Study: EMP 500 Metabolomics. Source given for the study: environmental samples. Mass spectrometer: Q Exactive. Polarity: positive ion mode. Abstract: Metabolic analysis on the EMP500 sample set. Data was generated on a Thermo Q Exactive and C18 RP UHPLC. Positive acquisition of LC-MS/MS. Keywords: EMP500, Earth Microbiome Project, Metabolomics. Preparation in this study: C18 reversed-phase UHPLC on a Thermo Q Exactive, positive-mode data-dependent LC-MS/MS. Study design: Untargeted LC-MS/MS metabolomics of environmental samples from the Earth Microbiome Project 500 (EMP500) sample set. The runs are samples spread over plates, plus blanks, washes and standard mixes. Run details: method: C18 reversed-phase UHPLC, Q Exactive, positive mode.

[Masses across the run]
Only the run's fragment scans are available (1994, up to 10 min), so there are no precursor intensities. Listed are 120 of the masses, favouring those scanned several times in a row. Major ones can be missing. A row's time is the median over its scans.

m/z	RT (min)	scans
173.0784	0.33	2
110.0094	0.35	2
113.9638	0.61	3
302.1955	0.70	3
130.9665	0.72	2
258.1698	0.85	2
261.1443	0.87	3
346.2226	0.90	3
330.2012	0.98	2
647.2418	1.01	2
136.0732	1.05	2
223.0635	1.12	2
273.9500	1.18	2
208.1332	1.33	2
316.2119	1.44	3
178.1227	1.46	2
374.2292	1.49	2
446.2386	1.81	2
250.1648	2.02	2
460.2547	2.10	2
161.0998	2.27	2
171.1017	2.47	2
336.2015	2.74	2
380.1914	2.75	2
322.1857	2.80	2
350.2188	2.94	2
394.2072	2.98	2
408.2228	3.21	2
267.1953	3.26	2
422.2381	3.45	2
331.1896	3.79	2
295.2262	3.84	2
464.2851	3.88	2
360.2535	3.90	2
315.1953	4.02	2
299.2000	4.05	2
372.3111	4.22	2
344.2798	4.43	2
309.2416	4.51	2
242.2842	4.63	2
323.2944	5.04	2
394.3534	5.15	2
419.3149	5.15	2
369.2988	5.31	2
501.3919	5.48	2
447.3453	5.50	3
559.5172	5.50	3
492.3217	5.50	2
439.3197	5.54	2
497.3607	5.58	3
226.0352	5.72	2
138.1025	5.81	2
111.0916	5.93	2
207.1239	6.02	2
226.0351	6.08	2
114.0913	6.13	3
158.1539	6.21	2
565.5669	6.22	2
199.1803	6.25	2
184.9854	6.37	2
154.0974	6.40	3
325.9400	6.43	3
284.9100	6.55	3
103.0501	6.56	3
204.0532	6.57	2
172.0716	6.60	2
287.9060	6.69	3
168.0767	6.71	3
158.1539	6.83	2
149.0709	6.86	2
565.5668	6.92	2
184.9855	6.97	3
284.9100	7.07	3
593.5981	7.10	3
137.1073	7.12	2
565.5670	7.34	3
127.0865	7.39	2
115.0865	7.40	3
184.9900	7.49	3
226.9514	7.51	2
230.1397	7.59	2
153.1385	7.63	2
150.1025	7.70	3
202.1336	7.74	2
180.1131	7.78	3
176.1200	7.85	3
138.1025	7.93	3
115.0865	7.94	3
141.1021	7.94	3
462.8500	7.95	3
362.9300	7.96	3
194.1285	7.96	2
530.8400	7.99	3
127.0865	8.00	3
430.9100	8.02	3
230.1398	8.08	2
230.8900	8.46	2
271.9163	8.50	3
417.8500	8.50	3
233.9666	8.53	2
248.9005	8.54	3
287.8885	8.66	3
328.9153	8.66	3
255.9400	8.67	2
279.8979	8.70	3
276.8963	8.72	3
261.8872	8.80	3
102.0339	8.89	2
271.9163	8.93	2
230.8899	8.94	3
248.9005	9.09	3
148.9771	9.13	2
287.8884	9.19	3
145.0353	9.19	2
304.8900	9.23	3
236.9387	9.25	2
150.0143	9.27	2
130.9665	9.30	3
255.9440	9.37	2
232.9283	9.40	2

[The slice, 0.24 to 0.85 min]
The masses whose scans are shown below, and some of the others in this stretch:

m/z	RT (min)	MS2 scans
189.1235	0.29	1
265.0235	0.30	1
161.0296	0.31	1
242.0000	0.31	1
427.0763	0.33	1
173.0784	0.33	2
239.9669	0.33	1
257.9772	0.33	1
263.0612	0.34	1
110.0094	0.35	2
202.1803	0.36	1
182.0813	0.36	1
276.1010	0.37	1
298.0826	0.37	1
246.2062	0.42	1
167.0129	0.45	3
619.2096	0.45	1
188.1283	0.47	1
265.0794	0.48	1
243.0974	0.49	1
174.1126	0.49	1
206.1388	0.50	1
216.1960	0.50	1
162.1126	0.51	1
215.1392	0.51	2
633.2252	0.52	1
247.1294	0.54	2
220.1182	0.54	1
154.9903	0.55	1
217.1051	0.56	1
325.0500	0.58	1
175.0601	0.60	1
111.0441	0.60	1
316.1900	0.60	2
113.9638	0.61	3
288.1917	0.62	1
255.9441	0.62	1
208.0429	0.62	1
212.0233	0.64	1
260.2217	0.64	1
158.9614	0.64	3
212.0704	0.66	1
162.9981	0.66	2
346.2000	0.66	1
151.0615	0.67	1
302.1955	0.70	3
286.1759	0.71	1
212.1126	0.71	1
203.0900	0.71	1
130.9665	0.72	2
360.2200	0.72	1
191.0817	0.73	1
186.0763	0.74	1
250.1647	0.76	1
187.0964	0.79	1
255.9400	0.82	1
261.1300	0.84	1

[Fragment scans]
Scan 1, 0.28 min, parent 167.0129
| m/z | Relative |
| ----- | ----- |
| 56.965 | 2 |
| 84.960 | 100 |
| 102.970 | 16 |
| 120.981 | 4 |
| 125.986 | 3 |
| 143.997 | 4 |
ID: Reads as inorganic or metal-containing ion. (p = 0.80)

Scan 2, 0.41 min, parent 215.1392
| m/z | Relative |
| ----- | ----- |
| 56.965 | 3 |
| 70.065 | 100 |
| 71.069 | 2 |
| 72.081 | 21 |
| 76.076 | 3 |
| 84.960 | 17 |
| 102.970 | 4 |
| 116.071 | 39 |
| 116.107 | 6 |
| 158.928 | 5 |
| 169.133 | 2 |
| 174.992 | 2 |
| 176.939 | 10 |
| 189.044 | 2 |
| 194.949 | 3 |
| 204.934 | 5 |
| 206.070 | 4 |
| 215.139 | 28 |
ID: Likely formula C10H18N2O3 ([M+H]+, ion C10H19N2O3+). (p = 0.96). Class: Carboxylic acids and derivatives.
Annotated peaks:
  70.065 C4H8N+
  72.081 C4H10N+
  116.071 C5H10NO2+
  116.107 C6H14NO+
  215.139 precursor

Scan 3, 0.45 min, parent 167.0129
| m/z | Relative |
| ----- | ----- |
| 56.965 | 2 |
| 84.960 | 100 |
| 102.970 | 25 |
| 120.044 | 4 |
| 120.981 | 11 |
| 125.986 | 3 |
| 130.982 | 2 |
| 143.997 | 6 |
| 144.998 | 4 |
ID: Reads as inorganic or metal-containing ion. (p = 0.80)

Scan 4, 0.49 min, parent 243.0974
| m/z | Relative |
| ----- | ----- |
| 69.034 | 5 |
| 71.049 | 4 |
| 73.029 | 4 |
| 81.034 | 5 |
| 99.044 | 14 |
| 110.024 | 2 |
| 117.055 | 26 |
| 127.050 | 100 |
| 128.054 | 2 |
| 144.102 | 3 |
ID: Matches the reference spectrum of Thymidine. Formula C10H14N2O5, ion [M+H]+, structure Cc1cn(C2CC(O)C(CO)O2)c(=O)nc1O. Stereochemistry is not determined. Belongs to Nucleosides, nucleotides, and analogues / Pyrimidine nucleosides.
Annotated peaks:
  69.034 C4H5O+
  71.049 C4H7O+
  73.029 C3H5O2+
  81.034 C5H5O+
  99.044 C5H7O2+
  110.024 C5H4NO2+
  117.055 C5H9O3+
  127.050 C5H7N2O2+

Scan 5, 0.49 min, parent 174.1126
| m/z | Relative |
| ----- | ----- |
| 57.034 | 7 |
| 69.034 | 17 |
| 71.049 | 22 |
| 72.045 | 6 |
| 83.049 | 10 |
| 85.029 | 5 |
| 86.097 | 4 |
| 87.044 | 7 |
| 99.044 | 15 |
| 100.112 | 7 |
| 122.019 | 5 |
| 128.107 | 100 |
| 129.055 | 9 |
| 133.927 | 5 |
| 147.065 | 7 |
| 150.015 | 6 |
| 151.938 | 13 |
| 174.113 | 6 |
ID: Likely formula C8H15NO3 ([M+H]+, ion C8H16NO3+). (p = 0.92).
Annotated peaks:
  57.034 C3H5O+
  69.034 C4H5O+
  71.049 C4H7O+
  72.045 C3H6NO+
  83.049 C5H7O+
  85.029 C4H5O2+
  86.097 C5H12N+
  87.044 C4H7O2+
  99.044 C5H7O2+
  100.112 C6H14N+
  128.107 C7H14NO+
  129.055 C6H9O3+
  174.113 precursor

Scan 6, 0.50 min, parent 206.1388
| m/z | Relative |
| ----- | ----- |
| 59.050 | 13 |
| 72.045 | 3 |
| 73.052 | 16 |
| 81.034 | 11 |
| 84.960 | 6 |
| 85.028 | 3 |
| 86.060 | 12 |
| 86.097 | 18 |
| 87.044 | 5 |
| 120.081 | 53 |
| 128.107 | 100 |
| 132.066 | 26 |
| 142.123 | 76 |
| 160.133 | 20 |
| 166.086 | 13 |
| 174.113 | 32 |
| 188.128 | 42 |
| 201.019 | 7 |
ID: Likely formula C9H19NO4 ([M+H]+, ion C9H20NO4+). (p = 0.91). Class: Carboxylic acids and derivatives.
Ranked candidates for C9H19NO4 [M+H]+:
  CC(C)CC(NC(C)C(O)O)C(=O)O 0.31
  CCC(C)C(NC(C)C(O)O)C(=O)O 0.07
  something else 0.62
Annotated peaks:
  59.050 C3H7O+
  81.034 C5H5O+
  86.060 C4H8NO+
  86.097 C5H12N+
  87.044 C4H7O2+
  120.081 C8H10N+
  128.107 C7H14NO+
  132.066 C5H10NO3+
  142.123 C8H16NO+
  160.133 C8H18NO2+
  174.113 C8H16NO3+
  188.128 C9H18NO3+

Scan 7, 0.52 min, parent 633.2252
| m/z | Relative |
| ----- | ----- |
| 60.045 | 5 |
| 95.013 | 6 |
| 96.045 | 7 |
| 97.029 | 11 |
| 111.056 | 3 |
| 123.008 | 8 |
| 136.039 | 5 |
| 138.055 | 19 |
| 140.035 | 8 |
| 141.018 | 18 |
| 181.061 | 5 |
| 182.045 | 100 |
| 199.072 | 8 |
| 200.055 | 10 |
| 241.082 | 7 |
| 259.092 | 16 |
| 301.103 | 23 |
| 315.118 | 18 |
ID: Low-mass fragments fit 140.035 C6H6NO3+, 95.013 C5H3O2+. Formula candidates: C25H37N4O15+ 0.08. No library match.

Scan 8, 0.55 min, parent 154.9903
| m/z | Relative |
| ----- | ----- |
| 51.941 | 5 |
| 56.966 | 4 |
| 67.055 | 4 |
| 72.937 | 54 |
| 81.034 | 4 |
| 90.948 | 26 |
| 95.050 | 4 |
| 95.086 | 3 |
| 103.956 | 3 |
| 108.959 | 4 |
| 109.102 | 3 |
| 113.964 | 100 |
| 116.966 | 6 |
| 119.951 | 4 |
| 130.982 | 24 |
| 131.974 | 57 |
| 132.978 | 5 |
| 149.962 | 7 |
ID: Reads as inorganic or metal-containing ion. (p = 0.80)

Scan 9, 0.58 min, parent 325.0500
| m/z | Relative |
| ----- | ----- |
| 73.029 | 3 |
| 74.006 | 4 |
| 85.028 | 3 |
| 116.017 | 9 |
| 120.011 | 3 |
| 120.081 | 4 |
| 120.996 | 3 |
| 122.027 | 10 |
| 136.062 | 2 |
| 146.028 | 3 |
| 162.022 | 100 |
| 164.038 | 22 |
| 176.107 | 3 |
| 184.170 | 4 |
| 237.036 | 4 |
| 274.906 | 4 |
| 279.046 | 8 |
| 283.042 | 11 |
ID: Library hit: N,N'-Diacetyl-L-cystine; C10H16N2O6S2; [M+H]+; C(CSSCC(NC(C)=O)C(=O)O)(NC(C)=O)C(=O)O. Regioisomers cannot be ruled out by MS2. Compound class: Carboxylic acids and derivatives.
Annotated peaks:
  74.006 C2H4NS+
  116.017 C4H6NOS+
  120.996 C3H5O3S+
  122.027 C3H8NO2S+
  162.022 C5H8NO3S+
  164.038 C5H10NO3S+
  237.036 C7H13N2O3S2+
  279.046 C9H15N2O4S2+
  283.042 C8H15N2O5S2+

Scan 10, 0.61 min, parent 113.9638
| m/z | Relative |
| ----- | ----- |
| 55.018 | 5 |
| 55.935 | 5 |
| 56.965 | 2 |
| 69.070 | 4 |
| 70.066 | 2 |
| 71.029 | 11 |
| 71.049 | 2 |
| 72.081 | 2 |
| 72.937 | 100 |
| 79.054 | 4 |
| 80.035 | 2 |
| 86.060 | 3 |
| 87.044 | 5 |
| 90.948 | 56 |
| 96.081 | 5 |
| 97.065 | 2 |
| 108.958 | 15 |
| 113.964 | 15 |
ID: Reads as iron adduct ion (FeC2H4NO+). (p = 0.97)

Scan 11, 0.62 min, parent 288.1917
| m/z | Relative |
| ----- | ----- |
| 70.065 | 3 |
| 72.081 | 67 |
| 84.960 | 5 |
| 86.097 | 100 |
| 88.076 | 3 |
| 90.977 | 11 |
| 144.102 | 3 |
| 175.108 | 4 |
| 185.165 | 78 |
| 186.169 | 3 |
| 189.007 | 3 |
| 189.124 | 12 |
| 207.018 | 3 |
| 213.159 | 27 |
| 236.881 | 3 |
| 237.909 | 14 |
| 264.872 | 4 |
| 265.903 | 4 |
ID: [M+H]+ of C13H25N3O4; a weak lead is Ile-Val-Gly, CCC(C)C(N)C(=O)NC(C(=O)NCC(=O)O)C(C)C or something close to it. (p = 0.51). Class: Polypeptides.
Ranked candidates for C13H25N3O4 [M+H]+:
  Ile-Val-Gly, CCC(C)C(N)C(=O)NC(C(=O)NCC(=O)O)C(C)C 0.43
  Val-Ile-Gly, CCC(C)C(NC(=O)C(N)C(C)C)C(=O)NCC(=O)O 0.04
  something else 0.53
Annotated peaks:
  72.081 C4H10N+
  86.097 C5H12N+
  175.108 C7H15N2O3+
  185.165 C10H21N2O+
  189.124 C8H17N2O3+
  213.159 C11H21N2O2+

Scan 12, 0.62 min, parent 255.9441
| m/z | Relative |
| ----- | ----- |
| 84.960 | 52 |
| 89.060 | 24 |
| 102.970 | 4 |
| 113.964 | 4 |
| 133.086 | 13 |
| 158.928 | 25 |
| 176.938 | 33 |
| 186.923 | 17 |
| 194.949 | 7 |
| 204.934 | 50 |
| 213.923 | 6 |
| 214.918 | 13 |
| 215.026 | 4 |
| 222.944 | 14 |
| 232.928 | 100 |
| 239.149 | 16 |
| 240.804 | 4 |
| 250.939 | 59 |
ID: Reads as inorganic or metal-containing ion. (p = 0.80)

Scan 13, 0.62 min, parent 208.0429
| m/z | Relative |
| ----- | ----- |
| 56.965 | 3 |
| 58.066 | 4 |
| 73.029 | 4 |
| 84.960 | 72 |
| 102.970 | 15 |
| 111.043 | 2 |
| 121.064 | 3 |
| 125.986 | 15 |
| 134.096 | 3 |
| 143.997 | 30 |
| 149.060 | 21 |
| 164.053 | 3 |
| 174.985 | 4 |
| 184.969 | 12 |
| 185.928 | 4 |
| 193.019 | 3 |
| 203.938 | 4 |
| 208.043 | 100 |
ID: Reads as inorganic or metal-containing ion. (p = 0.80)

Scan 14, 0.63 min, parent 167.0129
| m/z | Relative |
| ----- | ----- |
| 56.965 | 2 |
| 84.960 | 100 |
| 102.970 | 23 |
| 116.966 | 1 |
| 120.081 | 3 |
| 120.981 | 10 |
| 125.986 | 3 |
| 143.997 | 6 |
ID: Reads as inorganic or metal-containing ion. (p = 0.80)

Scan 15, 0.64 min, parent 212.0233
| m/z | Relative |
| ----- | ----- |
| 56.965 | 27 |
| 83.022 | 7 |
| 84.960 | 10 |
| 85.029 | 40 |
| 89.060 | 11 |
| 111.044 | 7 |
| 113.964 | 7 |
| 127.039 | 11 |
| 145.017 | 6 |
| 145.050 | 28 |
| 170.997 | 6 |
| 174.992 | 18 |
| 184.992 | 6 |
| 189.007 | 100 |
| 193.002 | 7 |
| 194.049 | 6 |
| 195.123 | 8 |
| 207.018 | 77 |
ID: Reads as metal adduct ion. (p = 0.71)

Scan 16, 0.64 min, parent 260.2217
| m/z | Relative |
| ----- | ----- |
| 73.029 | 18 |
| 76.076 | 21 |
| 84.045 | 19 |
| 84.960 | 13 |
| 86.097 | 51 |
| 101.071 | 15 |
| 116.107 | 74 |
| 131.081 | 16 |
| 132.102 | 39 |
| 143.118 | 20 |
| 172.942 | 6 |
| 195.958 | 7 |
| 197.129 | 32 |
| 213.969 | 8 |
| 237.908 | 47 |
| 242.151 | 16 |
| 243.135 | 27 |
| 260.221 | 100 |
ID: Best ion formula, uncertain: C14H30NO3+. (p = 0.68).
Annotated peaks:
  73.029 C3H5O2+
  76.076 C3H10NO+
  84.045 C4H6NO+
  86.097 C5H12N+
  116.107 C6H14NO+
  132.102 C6H14NO2+
  260.221 precursor

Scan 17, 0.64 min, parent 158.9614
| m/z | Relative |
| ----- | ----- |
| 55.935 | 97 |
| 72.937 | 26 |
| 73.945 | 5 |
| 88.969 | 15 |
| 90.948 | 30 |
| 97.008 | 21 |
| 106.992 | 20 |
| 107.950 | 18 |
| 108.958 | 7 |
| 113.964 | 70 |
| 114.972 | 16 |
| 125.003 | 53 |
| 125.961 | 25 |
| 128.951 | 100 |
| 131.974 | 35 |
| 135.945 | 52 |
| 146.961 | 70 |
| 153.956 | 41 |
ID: Reads as salt cluster ion. (p = 0.80)

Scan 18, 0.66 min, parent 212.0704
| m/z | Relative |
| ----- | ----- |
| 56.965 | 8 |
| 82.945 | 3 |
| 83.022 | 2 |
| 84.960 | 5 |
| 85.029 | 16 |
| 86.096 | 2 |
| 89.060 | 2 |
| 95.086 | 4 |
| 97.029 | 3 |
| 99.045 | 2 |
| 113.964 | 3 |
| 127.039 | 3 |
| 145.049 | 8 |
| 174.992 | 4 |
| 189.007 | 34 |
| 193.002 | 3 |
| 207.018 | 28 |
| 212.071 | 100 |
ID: Best ion formula, uncertain: C13H10NO2+. Another ion of the same compound would help confirm this.

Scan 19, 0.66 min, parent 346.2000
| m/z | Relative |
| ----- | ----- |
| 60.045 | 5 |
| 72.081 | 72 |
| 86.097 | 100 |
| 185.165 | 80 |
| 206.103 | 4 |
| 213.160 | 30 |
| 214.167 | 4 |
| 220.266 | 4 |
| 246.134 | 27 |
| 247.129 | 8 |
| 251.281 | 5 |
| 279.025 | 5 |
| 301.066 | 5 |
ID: [M+H]+ of C15H27N3O6; a weak lead is Leu-Asp-Val, CC(C)CC(N)C(=O)NC(CC(=O)O)C(=O)NC(C(=O)O)C(C)C or something close to it. (p = 0.51). Class: Polypeptides.
Annotated peaks:
  60.045 C2H6NO+
  72.081 C4H10N+
  86.097 C5H12N+
  185.165 C10H21N2O+
  206.103 C8H16NO5+
  213.160 C11H21N2O2+
  246.134 C11H20NO5+
  247.129 C10H19N2O5+

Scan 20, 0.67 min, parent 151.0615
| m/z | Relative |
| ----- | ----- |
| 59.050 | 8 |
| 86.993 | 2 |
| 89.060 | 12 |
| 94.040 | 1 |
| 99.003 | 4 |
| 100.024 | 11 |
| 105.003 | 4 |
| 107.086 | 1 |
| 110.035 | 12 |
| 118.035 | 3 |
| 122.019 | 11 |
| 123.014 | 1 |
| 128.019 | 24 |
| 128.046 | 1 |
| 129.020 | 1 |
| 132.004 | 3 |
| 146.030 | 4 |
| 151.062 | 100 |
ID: Best ion formula, uncertain: C5H12NO2S+. What was isolated is the M+1 isotope of that ion.

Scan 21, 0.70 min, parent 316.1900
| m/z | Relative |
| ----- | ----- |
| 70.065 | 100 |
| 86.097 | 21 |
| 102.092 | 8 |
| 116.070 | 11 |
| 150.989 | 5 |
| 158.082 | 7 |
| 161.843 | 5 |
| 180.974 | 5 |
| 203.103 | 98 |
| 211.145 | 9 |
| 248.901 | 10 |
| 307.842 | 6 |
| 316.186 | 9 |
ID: Low-mass fragments fit 116.070 C5H10NO2+, 102.092 C5H12NO+, 86.097 C5H12N+, 70.065 C4H8N+. Often a marker: 86.097 (leucine or isoleucine immonium), 70.065 (proline immonium); isomers are possible. No confident formula. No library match.

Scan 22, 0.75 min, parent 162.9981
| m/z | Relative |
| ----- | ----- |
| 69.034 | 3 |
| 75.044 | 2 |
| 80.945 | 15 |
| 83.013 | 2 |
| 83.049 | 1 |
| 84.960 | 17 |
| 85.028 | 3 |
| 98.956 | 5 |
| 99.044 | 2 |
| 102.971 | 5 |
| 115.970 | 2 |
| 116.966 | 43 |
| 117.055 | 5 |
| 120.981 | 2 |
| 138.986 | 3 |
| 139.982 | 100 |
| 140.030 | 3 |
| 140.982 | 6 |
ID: Reads as inorganic or metal-containing ion. This scan alone may not settle the call. (p = 0.78)

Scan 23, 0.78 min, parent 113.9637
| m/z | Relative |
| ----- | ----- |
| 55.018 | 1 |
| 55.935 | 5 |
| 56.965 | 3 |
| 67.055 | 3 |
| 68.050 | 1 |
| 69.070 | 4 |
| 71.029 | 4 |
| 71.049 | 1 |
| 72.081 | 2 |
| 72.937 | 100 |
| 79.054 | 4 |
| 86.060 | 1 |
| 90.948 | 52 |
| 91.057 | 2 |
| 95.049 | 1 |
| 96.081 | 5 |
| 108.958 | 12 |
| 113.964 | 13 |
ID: Reads as iron adduct ion (FeC2H4NO+). (p = 0.97)

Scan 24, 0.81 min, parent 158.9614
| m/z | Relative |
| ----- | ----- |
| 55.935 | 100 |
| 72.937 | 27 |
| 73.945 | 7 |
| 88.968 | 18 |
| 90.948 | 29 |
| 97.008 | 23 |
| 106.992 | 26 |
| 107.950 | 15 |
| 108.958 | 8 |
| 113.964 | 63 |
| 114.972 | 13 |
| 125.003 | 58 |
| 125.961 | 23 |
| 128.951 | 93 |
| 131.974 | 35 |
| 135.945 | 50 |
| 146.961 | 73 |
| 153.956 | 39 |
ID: Reads as salt cluster ion. (p = 0.80)

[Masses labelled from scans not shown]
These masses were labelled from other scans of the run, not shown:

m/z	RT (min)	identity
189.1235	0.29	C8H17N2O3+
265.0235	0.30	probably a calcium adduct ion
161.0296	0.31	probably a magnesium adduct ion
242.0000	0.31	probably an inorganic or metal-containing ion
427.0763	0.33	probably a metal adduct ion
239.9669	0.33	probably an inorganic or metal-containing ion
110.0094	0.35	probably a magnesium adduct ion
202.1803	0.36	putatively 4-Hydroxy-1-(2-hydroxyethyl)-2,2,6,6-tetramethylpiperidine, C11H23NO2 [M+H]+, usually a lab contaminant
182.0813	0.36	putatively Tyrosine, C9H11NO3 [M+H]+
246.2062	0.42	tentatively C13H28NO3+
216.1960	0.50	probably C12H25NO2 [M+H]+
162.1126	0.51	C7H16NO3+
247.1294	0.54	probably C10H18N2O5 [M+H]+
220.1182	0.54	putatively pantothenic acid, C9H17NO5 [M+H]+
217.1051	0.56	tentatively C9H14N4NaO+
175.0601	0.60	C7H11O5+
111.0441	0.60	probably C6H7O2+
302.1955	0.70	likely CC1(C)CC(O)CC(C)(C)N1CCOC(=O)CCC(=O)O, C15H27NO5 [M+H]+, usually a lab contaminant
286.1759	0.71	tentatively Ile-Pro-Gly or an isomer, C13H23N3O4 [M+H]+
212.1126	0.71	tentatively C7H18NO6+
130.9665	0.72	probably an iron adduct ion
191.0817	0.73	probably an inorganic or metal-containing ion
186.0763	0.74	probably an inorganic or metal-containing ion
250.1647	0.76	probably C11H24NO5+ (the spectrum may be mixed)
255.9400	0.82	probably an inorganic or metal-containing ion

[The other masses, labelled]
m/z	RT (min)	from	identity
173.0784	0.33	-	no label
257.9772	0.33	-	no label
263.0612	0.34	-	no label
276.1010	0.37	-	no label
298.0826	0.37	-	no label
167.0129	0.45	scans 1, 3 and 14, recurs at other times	probably an inorganic or metal-containing ion (perhaps background, or a peak's tail)
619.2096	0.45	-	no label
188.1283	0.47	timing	probably [M+H-H2O]+ of the molecule that gives 206.1388 (C9H19NO4)
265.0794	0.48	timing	probably [M+Na]+ of the molecule that gives 243.0974 (putatively Thymidine)
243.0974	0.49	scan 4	putatively Thymidine, C10H14N2O5 [M+H]+
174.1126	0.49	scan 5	probably C8H15NO3 [M+H]+
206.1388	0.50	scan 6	probably C9H19NO4 [M+H]+
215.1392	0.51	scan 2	probably C10H18N2O3 [M+H]+
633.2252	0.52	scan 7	no label
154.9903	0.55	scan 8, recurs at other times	probably an inorganic or metal-containing ion (perhaps background, or a peak's tail)
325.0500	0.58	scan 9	putatively N,N'-Diacetyl-L-cystine, C10H16N2O6S2 [M+H]+
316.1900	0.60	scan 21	no label
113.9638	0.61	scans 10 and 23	probably an iron adduct ion
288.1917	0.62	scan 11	tentatively Ile-Val-Gly or an isomer, C13H25N3O4 [M+H]+
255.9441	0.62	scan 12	probably an inorganic or metal-containing ion
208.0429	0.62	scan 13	probably an inorganic or metal-containing ion
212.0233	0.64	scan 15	probably a metal adduct ion
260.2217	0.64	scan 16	tentatively C14H30NO3+
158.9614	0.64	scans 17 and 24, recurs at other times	probably a salt cluster ion (perhaps background, or a peak's tail)
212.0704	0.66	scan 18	tentatively C13H10NO2+
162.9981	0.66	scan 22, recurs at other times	probably an inorganic or metal-containing ion (perhaps background, or a peak's tail)
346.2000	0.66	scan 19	tentatively Leu-Asp-Val or an isomer, C15H27N3O6 [M+H]+
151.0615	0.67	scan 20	perhaps an isotope peak of C5H12NO2S+
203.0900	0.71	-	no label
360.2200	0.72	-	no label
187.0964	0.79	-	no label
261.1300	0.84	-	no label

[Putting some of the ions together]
- At 0.49 min, 2 masses probably come from one molecule, putatively Thymidine (C10H14N2O5): 243.0974 [M+H]+ and 265.0794 [M+Na]+.
- At 0.50 min, 2 masses probably come from one molecule, C9H19NO4: 206.1388 [M+H]+ and 188.1283 [M+H-H2O]+.